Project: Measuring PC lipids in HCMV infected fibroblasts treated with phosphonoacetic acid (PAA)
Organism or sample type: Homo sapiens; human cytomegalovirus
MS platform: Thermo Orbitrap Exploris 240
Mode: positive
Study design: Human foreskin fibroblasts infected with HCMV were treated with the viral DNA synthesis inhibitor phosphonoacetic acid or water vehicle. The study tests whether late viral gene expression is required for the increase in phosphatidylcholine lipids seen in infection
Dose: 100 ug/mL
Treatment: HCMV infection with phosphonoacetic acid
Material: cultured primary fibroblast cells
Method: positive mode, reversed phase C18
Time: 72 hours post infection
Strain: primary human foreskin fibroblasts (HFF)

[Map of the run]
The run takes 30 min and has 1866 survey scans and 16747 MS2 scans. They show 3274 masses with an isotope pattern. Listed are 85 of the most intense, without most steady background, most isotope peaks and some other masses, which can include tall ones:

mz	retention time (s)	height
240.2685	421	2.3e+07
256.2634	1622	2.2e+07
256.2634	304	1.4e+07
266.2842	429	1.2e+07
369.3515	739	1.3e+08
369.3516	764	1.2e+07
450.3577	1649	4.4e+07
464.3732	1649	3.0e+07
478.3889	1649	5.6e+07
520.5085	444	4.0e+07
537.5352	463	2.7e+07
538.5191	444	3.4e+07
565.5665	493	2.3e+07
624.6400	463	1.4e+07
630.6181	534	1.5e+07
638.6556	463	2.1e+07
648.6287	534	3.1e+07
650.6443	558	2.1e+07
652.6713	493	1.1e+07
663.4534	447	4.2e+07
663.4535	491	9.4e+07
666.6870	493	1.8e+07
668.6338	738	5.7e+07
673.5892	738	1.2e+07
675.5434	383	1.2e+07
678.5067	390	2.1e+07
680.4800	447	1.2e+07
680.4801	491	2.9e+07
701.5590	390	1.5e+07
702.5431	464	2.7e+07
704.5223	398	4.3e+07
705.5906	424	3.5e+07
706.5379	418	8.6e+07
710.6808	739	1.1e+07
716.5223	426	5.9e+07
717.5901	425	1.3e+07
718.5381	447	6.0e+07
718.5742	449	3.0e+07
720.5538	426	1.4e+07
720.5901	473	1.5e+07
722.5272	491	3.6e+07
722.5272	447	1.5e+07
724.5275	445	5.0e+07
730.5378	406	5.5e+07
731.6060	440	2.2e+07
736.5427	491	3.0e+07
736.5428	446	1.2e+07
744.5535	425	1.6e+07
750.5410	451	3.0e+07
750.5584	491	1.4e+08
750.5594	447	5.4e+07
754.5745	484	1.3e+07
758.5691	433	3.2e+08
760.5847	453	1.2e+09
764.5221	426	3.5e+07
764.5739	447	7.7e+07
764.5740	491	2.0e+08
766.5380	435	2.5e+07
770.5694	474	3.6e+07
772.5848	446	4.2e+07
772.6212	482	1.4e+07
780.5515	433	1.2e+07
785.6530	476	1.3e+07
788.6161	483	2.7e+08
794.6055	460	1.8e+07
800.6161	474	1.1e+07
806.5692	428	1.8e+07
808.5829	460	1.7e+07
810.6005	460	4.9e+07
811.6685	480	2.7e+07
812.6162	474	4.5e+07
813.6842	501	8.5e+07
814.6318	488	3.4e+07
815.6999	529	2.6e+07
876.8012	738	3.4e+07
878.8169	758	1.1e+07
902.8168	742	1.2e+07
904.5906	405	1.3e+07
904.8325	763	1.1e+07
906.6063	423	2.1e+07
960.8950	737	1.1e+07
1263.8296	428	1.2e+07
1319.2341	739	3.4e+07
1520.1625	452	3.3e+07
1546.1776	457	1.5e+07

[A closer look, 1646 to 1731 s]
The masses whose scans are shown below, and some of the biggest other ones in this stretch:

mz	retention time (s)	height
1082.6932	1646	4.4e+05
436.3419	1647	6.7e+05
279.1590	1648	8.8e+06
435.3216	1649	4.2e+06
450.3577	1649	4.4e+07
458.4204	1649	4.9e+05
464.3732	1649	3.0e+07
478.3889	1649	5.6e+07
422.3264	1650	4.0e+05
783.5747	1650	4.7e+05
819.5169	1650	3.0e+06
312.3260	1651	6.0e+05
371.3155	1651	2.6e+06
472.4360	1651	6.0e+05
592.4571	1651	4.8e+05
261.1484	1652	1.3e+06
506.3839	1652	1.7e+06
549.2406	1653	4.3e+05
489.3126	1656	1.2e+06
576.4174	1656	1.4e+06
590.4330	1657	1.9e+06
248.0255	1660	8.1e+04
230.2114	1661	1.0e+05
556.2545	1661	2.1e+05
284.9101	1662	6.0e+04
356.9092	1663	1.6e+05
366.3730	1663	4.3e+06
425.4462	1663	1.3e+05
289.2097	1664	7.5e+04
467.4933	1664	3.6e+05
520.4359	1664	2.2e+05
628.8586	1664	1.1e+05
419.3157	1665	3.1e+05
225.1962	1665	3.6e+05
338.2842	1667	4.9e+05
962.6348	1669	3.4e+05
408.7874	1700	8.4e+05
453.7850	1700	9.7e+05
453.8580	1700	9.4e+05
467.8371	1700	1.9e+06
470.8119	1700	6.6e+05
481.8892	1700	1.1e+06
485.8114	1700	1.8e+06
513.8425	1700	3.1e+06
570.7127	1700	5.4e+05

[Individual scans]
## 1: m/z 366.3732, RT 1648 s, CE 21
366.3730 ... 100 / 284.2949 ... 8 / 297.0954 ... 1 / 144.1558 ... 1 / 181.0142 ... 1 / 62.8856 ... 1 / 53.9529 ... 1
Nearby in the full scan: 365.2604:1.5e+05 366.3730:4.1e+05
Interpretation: Tentative composition C24H48NO+.
Chance of each structure for C24H47NO [M+H]+: N-cyclohexyloctadecanamide, CCCCCCCCCCCCCCCCCC(=O)NC1CCCCC1 (0.12) | none of these (0.88)
Peaks: 284.2949 C18H38NO+ (C6H10 lost) | 366.3730 precursor

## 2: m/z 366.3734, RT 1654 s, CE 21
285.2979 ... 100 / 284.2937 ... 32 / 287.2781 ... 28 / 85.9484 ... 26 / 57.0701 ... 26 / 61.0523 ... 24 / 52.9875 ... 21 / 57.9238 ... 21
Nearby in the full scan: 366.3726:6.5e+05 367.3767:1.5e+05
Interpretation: Composition C24H48NO+; not identified further. A better scan would help confirm this. Some main peaks are unassigned, so the spectrum may be mixed.

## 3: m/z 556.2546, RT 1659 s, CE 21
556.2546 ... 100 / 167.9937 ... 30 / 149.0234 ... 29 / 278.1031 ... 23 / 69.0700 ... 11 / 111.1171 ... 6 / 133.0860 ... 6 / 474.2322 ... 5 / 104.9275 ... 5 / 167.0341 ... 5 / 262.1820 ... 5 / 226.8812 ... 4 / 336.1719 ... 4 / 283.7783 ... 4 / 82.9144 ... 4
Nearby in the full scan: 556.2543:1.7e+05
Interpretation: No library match. No confident formula.

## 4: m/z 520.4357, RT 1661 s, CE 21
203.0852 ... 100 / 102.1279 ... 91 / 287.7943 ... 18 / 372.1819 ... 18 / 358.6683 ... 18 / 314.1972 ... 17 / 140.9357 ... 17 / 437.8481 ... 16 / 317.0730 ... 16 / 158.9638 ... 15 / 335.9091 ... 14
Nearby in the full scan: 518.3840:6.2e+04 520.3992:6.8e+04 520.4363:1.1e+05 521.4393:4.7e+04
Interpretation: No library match. Formula candidates: C32H58NO4+, score 0.51.

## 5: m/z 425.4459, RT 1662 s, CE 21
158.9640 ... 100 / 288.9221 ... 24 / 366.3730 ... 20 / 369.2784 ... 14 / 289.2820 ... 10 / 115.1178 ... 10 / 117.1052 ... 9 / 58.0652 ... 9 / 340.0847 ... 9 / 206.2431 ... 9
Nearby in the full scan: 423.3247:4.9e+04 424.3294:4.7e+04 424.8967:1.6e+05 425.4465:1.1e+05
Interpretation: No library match. No confident formula. The spectrum may be mixed.

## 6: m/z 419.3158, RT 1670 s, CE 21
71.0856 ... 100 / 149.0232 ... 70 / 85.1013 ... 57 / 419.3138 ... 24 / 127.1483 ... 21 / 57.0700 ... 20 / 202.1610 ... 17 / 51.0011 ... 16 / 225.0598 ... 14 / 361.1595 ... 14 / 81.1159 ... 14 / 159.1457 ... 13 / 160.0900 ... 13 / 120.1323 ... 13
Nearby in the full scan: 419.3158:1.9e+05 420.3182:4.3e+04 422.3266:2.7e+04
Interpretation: C26H43O4+; most likely C26H42O4 as [M+H]+. No structure assigned. Class: Benzene and substituted derivatives.
Peaks: 57.0700 C4H9+ | 71.0856 C5H11+ | 85.1013 C6H13+ | 127.1483 C9H19+ | 149.0232 C8H5O3+ | 419.3138 precursor

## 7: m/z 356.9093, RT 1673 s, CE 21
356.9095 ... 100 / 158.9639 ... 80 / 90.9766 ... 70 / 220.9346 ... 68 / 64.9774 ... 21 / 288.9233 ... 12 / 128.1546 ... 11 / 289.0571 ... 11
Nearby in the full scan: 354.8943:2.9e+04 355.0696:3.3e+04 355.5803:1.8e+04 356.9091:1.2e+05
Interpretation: Reads as inorganic or metal-containing ion.

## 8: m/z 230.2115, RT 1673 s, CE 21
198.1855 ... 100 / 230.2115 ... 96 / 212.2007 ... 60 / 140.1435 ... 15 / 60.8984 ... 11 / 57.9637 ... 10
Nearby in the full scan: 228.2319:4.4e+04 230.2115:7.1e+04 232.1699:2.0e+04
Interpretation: C13H28NO2+; most likely C13H27NO2 as [M+H]+. No structure assigned.
Peaks: 140.1435 C9H18N+ (C4H10O2 lost) | 198.1855 C12H24NO+ (CH4O lost) | 212.2007 C13H26NO+ (H2O lost) | 230.2115 precursor

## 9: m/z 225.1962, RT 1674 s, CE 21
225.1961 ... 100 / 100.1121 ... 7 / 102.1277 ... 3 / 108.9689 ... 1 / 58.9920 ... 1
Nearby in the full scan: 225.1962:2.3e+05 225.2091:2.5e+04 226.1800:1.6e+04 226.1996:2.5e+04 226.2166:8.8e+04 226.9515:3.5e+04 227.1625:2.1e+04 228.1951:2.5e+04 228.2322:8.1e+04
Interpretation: C13H25N2O+; most likely C13H24N2O as [M+H]+. No structure assigned.
Chance of each structure for C13H24N2O [M+H]+: Dicyclohexylurea, O=C(NC1CCCCC1)NC1CCCCC1 (0.36) | none of these (0.64)
Peaks: 100.1121 C6H14N+ | 102.1277 C6H16N+ | 225.1961 precursor

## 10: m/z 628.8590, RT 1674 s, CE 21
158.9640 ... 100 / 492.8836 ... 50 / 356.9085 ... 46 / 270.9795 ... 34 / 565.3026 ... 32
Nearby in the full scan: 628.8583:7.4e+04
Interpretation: Reads as inorganic or metal-containing ion.

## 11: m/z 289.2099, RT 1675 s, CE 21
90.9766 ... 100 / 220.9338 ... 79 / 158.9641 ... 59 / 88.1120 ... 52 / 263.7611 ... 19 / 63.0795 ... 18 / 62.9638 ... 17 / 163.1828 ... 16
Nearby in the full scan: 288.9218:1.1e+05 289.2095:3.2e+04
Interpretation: Reads as inorganic or metal-containing ion. The spectrum may be mixed.

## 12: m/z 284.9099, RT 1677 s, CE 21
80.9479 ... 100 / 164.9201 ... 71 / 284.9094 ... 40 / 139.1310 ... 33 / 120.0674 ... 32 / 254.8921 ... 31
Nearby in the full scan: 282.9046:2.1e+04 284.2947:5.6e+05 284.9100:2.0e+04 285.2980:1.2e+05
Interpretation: Reads as inorganic or metal-containing ion. The spectrum may be mixed.

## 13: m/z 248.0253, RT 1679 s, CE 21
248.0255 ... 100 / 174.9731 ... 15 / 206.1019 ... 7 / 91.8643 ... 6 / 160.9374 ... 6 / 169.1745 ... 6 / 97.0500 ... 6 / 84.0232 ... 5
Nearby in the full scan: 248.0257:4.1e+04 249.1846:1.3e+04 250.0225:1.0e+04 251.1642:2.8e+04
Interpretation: Tentative composition C8H11ClN3O2S+. A better scan would help confirm this.

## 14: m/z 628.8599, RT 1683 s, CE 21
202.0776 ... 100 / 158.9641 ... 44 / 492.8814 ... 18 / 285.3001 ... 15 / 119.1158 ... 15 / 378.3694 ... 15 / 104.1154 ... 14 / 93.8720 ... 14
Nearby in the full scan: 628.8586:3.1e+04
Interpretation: Reads as inorganic or metal-containing ion. A better scan would help confirm this.

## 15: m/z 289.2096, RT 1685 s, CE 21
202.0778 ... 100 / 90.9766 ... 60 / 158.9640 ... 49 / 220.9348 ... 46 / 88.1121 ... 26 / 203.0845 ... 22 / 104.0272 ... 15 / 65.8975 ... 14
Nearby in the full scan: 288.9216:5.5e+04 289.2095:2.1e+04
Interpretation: Reads as inorganic or metal-containing ion. A better scan would help confirm this. The spectrum may be mixed.

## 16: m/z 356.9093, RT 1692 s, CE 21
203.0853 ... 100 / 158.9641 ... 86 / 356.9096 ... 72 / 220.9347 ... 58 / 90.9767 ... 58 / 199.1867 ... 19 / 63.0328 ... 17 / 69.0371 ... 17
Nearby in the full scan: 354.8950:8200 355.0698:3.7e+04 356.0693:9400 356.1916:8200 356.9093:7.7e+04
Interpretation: Reads as inorganic or metal-containing ion.

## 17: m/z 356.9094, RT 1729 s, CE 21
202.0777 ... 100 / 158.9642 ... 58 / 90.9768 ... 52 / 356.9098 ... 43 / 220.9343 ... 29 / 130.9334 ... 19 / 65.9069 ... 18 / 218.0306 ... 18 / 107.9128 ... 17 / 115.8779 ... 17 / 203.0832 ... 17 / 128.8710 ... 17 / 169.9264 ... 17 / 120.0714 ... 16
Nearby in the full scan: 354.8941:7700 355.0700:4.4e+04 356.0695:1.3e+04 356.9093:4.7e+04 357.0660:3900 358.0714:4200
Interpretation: Reads as inorganic or metal-containing ion.

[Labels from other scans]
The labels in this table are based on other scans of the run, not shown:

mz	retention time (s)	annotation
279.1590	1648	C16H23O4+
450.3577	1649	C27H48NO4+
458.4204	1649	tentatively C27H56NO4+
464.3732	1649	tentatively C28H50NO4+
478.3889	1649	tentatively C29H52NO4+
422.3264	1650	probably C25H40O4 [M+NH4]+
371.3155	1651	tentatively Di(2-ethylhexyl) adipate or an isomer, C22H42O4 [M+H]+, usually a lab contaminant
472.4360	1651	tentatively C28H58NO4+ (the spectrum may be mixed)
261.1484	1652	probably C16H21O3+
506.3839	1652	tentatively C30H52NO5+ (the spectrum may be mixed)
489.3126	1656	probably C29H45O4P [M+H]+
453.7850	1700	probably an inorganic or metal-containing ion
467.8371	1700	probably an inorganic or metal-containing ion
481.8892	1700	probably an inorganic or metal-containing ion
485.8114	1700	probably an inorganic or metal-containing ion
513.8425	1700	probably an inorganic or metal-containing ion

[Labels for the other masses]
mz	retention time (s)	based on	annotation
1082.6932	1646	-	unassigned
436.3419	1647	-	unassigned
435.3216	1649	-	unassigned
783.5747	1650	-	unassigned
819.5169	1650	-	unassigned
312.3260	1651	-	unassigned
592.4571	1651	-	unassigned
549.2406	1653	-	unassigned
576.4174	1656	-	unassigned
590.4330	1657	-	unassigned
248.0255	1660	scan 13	tentatively C8H11ClN3O2S+
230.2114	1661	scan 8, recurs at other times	probably C13H27NO2 [M+H]+ (perhaps background, or a peak's tail)
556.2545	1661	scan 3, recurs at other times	unassigned (perhaps background, or a peak's tail)
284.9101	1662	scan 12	probably an inorganic or metal-containing ion
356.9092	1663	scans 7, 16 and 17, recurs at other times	probably an inorganic or metal-containing ion (perhaps background, or a peak's tail)
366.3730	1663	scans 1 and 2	tentatively C24H48NO+
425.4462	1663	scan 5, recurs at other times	unassigned (perhaps background, or a peak's tail)
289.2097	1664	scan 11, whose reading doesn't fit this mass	unassigned
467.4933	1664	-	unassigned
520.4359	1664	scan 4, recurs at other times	unassigned (perhaps background, or a peak's tail)
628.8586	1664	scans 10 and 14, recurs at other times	probably an inorganic or metal-containing ion (perhaps background, or a peak's tail)
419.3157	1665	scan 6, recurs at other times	probably C26H42O4 [M+H]+ (perhaps background, or a peak's tail)
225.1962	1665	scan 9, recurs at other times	probably C13H24N2O [M+H]+ (perhaps background, or a peak's tail)
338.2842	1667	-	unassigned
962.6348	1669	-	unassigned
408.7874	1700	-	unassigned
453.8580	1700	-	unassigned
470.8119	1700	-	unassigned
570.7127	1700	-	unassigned